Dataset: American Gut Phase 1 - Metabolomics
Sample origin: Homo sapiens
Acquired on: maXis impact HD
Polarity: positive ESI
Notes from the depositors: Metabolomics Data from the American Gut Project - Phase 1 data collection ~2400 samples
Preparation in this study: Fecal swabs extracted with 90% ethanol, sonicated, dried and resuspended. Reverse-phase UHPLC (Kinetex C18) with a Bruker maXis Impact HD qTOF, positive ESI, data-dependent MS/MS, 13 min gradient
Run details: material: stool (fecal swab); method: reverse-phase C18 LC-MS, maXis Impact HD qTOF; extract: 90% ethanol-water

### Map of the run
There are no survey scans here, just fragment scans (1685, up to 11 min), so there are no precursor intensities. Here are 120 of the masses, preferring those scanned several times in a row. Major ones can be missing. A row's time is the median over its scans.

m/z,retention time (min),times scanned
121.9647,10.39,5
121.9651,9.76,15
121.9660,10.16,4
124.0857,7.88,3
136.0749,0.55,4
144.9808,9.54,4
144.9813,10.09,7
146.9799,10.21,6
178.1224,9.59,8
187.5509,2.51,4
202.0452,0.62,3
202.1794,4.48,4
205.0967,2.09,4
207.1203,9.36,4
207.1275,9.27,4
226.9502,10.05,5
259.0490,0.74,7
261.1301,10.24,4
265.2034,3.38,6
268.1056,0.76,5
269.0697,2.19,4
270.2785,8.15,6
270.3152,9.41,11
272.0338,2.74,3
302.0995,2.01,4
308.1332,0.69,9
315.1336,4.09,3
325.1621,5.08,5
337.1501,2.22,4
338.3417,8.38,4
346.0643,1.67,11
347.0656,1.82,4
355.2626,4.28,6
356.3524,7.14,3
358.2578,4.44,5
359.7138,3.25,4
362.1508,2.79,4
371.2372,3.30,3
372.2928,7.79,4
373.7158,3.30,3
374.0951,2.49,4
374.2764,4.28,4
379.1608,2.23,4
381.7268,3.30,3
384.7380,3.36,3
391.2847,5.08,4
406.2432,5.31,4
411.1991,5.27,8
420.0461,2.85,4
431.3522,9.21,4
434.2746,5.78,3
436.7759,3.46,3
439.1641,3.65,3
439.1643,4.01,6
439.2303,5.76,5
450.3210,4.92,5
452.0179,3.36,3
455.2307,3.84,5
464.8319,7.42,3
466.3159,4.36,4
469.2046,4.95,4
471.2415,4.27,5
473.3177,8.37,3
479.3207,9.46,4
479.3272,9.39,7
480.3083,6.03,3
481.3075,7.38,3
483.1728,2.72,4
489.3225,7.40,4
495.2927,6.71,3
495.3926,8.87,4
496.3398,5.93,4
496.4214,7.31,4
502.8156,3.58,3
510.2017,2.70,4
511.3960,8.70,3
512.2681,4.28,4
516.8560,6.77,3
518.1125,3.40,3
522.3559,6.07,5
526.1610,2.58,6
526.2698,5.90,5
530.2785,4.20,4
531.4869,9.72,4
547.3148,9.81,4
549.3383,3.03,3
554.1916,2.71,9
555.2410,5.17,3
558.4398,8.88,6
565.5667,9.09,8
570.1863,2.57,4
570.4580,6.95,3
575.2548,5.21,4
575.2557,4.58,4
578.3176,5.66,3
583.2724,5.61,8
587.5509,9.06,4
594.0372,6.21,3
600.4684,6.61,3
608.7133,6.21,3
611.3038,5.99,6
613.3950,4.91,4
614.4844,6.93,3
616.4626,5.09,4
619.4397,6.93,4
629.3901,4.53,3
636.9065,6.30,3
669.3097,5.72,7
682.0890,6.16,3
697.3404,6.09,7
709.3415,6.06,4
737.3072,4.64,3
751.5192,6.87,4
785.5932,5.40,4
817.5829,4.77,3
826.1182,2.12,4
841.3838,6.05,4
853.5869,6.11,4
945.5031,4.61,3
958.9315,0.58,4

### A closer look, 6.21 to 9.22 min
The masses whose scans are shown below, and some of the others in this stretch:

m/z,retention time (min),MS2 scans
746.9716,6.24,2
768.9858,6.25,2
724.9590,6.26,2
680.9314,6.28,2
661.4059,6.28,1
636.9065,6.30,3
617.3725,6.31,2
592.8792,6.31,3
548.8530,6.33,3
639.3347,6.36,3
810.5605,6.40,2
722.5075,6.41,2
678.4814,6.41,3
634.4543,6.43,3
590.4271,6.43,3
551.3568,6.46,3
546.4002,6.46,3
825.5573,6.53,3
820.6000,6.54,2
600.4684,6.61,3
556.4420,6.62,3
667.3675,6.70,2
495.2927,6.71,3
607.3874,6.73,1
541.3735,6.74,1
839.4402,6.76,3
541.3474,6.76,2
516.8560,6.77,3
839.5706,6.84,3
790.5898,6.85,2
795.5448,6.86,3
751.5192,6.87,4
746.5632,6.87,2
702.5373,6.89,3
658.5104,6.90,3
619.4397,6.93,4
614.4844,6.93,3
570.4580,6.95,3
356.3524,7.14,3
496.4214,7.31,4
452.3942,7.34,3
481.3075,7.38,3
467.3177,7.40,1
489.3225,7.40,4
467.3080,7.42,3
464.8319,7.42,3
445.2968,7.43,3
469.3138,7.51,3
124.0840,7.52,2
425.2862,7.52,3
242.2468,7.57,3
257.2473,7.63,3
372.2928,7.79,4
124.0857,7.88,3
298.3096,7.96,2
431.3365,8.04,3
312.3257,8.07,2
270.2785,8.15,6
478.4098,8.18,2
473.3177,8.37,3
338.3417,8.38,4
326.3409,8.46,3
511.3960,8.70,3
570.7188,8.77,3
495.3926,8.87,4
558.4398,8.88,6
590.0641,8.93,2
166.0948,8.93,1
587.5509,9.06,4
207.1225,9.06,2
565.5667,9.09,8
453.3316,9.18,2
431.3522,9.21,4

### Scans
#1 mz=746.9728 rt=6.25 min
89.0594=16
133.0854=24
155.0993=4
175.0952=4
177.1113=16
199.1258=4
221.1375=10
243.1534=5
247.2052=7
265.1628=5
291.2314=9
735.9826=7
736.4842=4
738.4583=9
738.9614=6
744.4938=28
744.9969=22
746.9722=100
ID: By mass alone: 89.0594 C4H9O2+.

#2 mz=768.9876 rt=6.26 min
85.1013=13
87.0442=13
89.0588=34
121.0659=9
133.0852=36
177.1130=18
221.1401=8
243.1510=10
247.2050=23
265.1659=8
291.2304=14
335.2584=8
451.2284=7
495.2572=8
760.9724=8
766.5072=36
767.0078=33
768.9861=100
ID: By mass alone: 89.0588 C4H9O2+, 87.0442 C4H7O2+, 85.1013 C6H13+.

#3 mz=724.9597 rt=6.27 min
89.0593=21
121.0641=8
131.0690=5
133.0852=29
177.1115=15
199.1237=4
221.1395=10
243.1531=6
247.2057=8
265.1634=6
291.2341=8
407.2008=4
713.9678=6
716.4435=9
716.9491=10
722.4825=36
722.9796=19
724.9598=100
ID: By mass alone: 89.0593 C4H9O2+.

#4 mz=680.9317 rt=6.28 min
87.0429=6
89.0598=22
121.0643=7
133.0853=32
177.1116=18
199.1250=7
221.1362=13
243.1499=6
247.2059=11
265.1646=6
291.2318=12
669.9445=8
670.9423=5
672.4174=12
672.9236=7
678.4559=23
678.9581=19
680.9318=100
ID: By mass alone: 89.0598 C4H9O2+.

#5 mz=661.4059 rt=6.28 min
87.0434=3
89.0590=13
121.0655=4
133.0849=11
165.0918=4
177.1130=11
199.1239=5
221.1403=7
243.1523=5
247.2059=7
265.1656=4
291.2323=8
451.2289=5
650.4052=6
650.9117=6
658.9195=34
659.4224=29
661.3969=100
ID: By mass alone: 89.0590 C4H9O2+, 87.0434 C4H7O2+.

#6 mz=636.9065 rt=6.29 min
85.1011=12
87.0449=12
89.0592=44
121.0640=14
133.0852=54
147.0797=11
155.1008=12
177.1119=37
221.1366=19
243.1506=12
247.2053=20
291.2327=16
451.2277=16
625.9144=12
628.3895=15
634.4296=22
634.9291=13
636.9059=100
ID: By mass alone: 89.0592 C4H9O2+, 85.1011 C6H13+.

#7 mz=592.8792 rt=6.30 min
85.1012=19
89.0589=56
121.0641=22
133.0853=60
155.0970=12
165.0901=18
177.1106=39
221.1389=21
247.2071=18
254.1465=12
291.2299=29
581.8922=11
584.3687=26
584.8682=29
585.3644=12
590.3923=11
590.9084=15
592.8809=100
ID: By mass alone: 89.0589 C4H9O2+, 85.1012 C6H13+.

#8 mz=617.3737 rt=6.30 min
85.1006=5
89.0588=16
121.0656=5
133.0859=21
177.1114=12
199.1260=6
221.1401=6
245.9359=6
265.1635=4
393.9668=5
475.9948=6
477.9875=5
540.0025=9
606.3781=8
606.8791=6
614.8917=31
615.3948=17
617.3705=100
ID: By mass alone: 133.0859 C6H13O3+, 89.0588 C4H9O2+, 85.1006 C6H13+.

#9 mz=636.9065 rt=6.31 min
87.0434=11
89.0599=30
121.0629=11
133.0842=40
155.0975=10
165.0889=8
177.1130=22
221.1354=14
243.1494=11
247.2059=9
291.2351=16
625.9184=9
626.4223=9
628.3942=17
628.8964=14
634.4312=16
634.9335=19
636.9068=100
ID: By mass alone: 89.0599 C4H9O2+, 87.0434 C4H7O2+.

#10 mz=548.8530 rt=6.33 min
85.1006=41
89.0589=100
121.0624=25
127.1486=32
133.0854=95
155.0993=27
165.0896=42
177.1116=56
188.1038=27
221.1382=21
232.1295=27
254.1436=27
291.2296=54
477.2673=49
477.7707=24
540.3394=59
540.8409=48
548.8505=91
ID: By mass alone: 127.1486 C9H19+, 89.0589 C4H9O2+, 85.1006 C6H13+.

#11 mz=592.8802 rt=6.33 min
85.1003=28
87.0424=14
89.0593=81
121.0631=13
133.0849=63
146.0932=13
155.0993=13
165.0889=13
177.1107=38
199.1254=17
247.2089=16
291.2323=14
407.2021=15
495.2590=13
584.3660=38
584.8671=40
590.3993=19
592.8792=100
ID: By mass alone: 89.0593 C4H9O2+, 85.1003 C6H13+.

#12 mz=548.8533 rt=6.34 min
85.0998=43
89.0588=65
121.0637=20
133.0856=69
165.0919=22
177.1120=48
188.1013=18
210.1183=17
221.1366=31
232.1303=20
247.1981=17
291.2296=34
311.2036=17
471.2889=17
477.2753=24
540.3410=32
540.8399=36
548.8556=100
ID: By mass alone: 133.0856 C6H13O3+, 89.0588 C4H9O2+.

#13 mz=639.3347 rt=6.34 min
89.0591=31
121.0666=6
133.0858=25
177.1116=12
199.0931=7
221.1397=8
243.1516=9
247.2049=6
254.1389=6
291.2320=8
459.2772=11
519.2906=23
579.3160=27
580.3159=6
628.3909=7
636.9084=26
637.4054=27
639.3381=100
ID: By mass alone: 133.0858 C6H13O3+, 89.0591 C4H9O2+.

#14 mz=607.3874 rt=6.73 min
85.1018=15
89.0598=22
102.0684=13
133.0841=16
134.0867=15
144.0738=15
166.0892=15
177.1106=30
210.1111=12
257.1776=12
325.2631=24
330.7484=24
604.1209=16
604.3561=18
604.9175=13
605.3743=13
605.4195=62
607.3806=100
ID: By mass alone: 89.0598 C4H9O2+, 85.1018 C6H13+.

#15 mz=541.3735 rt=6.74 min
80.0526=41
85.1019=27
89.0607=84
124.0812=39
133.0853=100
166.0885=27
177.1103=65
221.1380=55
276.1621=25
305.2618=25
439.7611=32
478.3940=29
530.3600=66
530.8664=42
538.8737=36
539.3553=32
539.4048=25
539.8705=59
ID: Tentative composition C30H53O8+.

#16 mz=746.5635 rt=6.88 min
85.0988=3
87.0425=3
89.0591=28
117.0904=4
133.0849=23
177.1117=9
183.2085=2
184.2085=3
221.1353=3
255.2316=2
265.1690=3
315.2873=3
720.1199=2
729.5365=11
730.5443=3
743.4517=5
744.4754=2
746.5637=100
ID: Ion C37H80NO13+, likely [M+NH4]+ of C37H76O13; structure open. Estimated probability 0.91. Class: Organooxygen compounds.
Chance of each structure for C37H76O13 [M+NH4]+:
  0.34 CCCCCCCCCCCCCOCCOCCOCCOCCOCCOCCOCCOCCOCCOCCOCCOCCO
  0.06 CC(C)CCCCCCCCCCOCCOCCOCCOCCOCCOCCOCCOCCOCCOCCOCCOCCO
  0.60 not listed
Assigned peaks:
  89.0591: C4H9O2+
  117.0904: C6H13O2+
  133.0849: C6H13O3+
  255.2316: C16H31O2+
  315.2873: C19H39O3+
  729.5365: C37H77O13+ loss of NH3
  746.5637: C37H80NO13+ precursor

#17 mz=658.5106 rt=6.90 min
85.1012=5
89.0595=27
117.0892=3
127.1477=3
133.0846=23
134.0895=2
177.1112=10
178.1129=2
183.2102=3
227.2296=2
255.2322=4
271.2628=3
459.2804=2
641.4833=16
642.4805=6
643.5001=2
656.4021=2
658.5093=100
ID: The ion is C33H72NO11+. Estimated probability 0.99.
Assigned peaks:
  85.1012: C6H13+
  89.0595: C4H9O2+
  127.1477: C9H19+
  183.2102: C13H27+
  255.2322: C16H31O2+
  271.2628: C17H35O2+
  459.2804: C20H43O11+ loss of C13H29N
  641.4833: C33H69O11+ loss of NH3
  642.4805: C32H68NO11+ loss of CH4
  658.5093: C33H72NO11+ precursor

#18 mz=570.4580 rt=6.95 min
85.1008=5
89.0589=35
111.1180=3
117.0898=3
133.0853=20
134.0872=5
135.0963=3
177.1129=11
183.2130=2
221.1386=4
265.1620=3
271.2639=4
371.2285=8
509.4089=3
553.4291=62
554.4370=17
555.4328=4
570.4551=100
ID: Ion C29H64NO9+, likely [M+NH4]+ of C29H60O9; structure open. Estimated probability 0.95. Class: Organooxygen compounds.
Chance of each structure for C29H60O9 [M+NH4]+:
  0.33 CCCCCCCCCCCCCOCCOCCOCCOCCOCCOCCOCCOCCO
  0.07 CC(C)CCCCCCCCCCOCCOCCOCCOCCOCCOCCOCCOCCO
  0.60 not listed
Assigned peaks:
  85.1008: C6H13+
  89.0589: C4H9O2+
  133.0853: C6H13O3+
  221.1386: C10H21O5+
  271.2639: C17H35O2+
  371.2285: C16H35O9+ loss of C13H29N
  553.4291: C29H61O9+ loss of NH3
  570.4551: C29H64NO9+ precursor

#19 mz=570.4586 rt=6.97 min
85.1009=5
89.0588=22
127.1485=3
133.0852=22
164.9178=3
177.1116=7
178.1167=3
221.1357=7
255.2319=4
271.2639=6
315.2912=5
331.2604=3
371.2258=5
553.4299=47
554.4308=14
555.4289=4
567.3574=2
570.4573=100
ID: Ion C29H64NO9+, likely [M+NH4]+ of C29H60O9; structure open. Estimated probability 0.93. Class: Organooxygen compounds.
Chance of each structure for C29H60O9 [M+NH4]+:
  0.33 CCCCCCCCCCCCCOCCOCCOCCOCCOCCOCCOCCOCCO
  0.07 CC(C)CCCCCCCCCCOCCOCCOCCOCCOCCOCCOCCOCCO
  0.60 not listed
Assigned peaks:
  85.1009: C6H13+
  89.0588: C4H9O2+
  127.1485: C9H19+
  133.0852: C6H13O3+
  255.2319: C16H31O2+
  271.2639: C17H35O2+
  371.2258: C16H35O9+ loss of C13H29N
  553.4299: C29H61O9+ loss of NH3
  570.4573: C29H64NO9+ precursor

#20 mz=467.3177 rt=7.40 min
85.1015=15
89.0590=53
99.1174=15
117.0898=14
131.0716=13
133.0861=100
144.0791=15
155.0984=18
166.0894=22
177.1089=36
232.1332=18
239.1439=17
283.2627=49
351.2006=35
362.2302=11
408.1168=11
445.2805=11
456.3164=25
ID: By mass alone: 133.0861 C6H13O3+, 99.1174 C7H15+, 89.0590 C4H9O2+, 85.1015 C6H13+.

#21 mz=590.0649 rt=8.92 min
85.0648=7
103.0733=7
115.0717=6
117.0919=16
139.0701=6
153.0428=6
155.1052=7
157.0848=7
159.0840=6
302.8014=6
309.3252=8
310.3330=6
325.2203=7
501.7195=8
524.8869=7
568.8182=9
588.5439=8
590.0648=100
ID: Reads as inorganic or metal-containing ion. A better scan would help confirm this. Estimated probability 0.67.

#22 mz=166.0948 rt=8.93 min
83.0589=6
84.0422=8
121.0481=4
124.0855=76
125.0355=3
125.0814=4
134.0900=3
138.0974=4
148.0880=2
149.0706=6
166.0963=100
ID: Tentative formulas, best first: C6H13N3NaO+ 0.13.

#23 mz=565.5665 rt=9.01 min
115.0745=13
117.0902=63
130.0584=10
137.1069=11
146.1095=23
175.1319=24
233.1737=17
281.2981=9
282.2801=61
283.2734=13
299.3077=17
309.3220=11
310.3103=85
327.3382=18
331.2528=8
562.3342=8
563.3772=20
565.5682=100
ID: [M+H]+ of C36H72N2O2; probably N-[2-(hexadecanoylamino)ethyl]octadecanamide, CCCCCCCCCCCCCCCCCC(=O)NCCNC(=O)CCCCCCCCCCCCCCC or a near isomer. Estimated probability 0.73. Class: Fatty Acyls.
Assigned peaks:
  115.0745: C6H11O2+
  117.0902: C6H13O2+
  137.1069: C8H13N2+
  146.1095: C11H14+•
  283.2734: C17H35N2O+
  310.3103: C20H40NO+
  565.5682: C36H73N2O2+ precursor

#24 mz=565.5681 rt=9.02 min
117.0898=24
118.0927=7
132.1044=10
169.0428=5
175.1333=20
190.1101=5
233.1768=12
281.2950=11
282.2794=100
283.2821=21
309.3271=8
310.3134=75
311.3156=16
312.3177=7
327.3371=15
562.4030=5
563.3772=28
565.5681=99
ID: Tentative composition C36H73N2O2+. A better scan would help confirm this.

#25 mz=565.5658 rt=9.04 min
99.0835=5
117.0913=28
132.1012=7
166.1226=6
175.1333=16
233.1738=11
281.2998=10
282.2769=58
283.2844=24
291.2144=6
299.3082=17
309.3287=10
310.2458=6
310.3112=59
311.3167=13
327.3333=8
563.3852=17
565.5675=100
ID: Tentative composition C36H73N2O2+. A better scan would help confirm this.

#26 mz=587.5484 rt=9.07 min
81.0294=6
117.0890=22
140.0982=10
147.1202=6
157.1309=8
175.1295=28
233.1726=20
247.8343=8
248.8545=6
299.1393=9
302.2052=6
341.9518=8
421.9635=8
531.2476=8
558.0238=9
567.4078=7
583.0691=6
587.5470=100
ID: Elutes with scan 23, and the two masses fit one molecule, C36H72N2O2, as [M+H]+ there and [M+Na]+ here. So this ion is probably C36H72N2NaO2+.

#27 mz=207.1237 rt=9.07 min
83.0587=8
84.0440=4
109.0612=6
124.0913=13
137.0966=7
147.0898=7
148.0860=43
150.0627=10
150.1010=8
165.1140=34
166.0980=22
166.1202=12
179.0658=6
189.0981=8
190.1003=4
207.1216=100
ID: Mass differences fit C2H2O to 165.1140. By mass alone: 148.0860 C8H10N3+, 84.0440 C4H6NO+.

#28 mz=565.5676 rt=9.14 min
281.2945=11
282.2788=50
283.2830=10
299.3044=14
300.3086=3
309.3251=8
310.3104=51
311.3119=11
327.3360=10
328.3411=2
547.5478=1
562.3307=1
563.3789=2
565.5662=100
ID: [M+H]+ of C36H72N2O2; probably N-[2-(hexadecanoylamino)ethyl]octadecanamide, CCCCCCCCCCCCCCCCCC(=O)NCCNC(=O)CCCCCCCCCCCCCCC or a near isomer. Estimated probability 0.73.
Assigned peaks:
  281.2945: C18H37N2+
  282.2788: C18H36NO+
  299.3044: C18H39N2O+
  309.3251: C20H41N2+
  310.3104: C20H40NO+
  327.3360: C20H43N2O+
  565.5662: C36H73N2O2+ precursor

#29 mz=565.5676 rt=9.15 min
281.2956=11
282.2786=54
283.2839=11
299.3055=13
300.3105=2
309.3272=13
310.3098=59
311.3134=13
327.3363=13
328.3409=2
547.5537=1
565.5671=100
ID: [M+H]+ of C36H72N2O2; probably N-[2-(hexadecanoylamino)ethyl]octadecanamide, CCCCCCCCCCCCCCCCCC(=O)NCCNC(=O)CCCCCCCCCCCCCCC or a near isomer. Estimated probability 0.73. Class: Fatty Acyls.
Assigned peaks:
  281.2956: C18H37N2+
  282.2786: C18H36NO+
  299.3055: C18H39N2O+
  309.3272: C20H41N2+
  310.3098: C20H40NO+
  327.3363: C20H43N2O+
  565.5671: C36H73N2O2+ precursor

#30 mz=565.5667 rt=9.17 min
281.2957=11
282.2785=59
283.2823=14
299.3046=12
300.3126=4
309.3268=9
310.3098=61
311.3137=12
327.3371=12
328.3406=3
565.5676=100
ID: [M+H]+ of C36H72N2O2; probably N-[2-(hexadecanoylamino)ethyl]octadecanamide, CCCCCCCCCCCCCCCCCC(=O)NCCNC(=O)CCCCCCCCCCCCCCC or a near isomer. Estimated probability 0.73.
Assigned peaks:
  281.2957: C18H37N2+
  282.2785: C18H36NO+
  299.3046: C18H39N2O+
  309.3268: C20H41N2+
  310.3098: C20H40NO+
  327.3371: C20H43N2O+
  565.5676: C36H73N2O2+ precursor

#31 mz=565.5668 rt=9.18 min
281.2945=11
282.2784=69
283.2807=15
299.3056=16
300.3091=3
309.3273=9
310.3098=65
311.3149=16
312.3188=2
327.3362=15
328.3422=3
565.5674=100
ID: [M+H]+ of C36H72N2O2; probably N-[2-(hexadecanoylamino)ethyl]octadecanamide, CCCCCCCCCCCCCCCCCC(=O)NCCNC(=O)CCCCCCCCCCCCCCC or a near isomer. Estimated probability 0.73.
Assigned peaks:
  281.2945: C18H37N2+
  282.2784: C18H36NO+
  299.3056: C18H39N2O+
  309.3273: C20H41N2+
  310.3098: C20H40NO+
  327.3362: C20H43N2O+
  565.5674: C36H73N2O2+ precursor

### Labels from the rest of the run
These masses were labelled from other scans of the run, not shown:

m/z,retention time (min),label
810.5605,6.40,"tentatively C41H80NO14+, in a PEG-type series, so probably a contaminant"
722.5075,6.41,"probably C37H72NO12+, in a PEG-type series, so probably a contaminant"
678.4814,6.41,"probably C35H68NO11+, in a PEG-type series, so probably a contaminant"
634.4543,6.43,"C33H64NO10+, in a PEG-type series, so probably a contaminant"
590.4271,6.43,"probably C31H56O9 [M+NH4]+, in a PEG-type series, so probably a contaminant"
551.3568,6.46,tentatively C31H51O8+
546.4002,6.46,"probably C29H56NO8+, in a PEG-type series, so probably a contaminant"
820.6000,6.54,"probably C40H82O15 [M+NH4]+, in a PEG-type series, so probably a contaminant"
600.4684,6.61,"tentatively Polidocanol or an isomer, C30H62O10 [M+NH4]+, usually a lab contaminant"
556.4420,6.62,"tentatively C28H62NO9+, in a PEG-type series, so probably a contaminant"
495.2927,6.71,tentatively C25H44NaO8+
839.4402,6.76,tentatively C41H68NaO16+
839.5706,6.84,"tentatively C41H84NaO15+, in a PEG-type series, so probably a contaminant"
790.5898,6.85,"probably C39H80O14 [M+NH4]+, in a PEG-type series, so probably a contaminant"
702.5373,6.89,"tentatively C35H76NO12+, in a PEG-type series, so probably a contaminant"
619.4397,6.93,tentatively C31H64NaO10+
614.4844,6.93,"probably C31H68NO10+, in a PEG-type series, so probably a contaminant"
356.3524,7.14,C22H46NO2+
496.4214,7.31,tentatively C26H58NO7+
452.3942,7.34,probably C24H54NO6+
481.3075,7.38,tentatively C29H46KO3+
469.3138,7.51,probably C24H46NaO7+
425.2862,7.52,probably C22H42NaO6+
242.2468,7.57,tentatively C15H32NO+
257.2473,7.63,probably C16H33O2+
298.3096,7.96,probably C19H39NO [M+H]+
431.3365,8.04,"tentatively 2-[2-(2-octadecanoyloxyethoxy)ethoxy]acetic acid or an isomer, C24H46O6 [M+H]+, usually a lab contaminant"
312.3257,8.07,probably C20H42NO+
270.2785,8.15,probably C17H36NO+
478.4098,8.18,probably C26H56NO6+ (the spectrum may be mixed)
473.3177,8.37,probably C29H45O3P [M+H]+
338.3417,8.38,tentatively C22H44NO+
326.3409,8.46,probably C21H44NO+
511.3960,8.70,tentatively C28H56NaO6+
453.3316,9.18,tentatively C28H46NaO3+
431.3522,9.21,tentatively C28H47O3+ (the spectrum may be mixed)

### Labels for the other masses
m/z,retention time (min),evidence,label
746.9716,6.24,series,"probably a PEG-type polymer or detergent, one of a series with steps of C2H4O"
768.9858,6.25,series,"probably a PEG-type polymer or detergent, one of a series with steps of C2H4O"
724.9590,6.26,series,"probably a PEG-type polymer or detergent, one of a series with steps of C2H4O"
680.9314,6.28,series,"probably a PEG-type polymer or detergent, one of a series with steps of C2H4O"
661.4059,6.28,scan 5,not assigned
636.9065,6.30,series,"probably a PEG-type polymer or detergent, one of a series with steps of C2H4O"
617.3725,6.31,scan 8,not assigned
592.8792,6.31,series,"probably a PEG-type polymer or detergent, one of a series with steps of C2H4O"
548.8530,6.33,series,"probably a PEG-type polymer or detergent, one of a series with steps of C2H4O"
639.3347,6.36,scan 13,not assigned
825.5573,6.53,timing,"probably [M+Na]+ of the molecule that gives 820.6000 (C40H82O15), in a PEG-type series, so probably a contaminant"
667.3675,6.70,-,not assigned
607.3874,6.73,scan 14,not assigned
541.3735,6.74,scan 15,tentatively C30H53O8+
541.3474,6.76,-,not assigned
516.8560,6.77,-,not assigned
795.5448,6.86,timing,"probably [M+Na]+ of the molecule that gives 790.5898 (C39H80O14), in a PEG-type series, so probably a contaminant"
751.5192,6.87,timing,"probably [M+Na]+ of the molecule that gives 746.5632 (C37H76O13), in a PEG-type series, so probably a contaminant"
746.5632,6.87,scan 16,"probably C37H76O13 [M+NH4]+, in a PEG-type series, so probably a contaminant"
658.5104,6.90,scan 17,"C33H72NO11+, in a PEG-type series, so probably a contaminant"
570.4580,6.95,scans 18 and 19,"probably C29H60O9 [M+NH4]+, in a PEG-type series, so probably a contaminant"
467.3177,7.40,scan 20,not assigned
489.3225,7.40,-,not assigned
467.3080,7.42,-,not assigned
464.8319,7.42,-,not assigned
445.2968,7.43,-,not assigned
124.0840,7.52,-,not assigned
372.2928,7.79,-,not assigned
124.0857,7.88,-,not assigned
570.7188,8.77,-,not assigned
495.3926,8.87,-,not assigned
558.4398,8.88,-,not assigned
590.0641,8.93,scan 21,probably an inorganic or metal-containing ion
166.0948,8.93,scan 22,not assigned
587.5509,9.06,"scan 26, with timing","probably [M+Na]+ of the molecule that gives 565.5667 (likely N-[2-(hexadecanoylamino)ethyl]octadecanamide or an isomer), usually a lab contaminant"
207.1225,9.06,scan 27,not assigned
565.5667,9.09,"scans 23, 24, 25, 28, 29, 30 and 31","likely N-[2-(hexadecanoylamino)ethyl]octadecanamide or an isomer, C36H72N2O2 [M+H]+, usually a lab contaminant"

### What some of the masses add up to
- At 6.54 min, 2 masses probably come from one molecule, C40H82O15, in a PEG-type series, so probably a contaminant: 820.6000 [M+NH4]+ and 825.5573 [M+Na]+.
- At 6.85 min, 2 masses probably come from one molecule, C39H80O14, in a PEG-type series, so probably a contaminant: 790.5898 [M+NH4]+ and 795.5448 [M+Na]+.
- At 6.87 min, 2 masses probably come from one molecule, C37H76O13, in a PEG-type series, so probably a contaminant: 746.5632 [M+NH4]+ and 751.5192 [M+Na]+.
- At 9.09 min, 2 masses probably come from one molecule, likely N-[2-(hexadecanoylamino)ethyl]octadecanamide or an isomer (C36H72N2O2), usually a lab contaminant: 565.5667 [M+H]+ and 587.5509 [M+Na]+.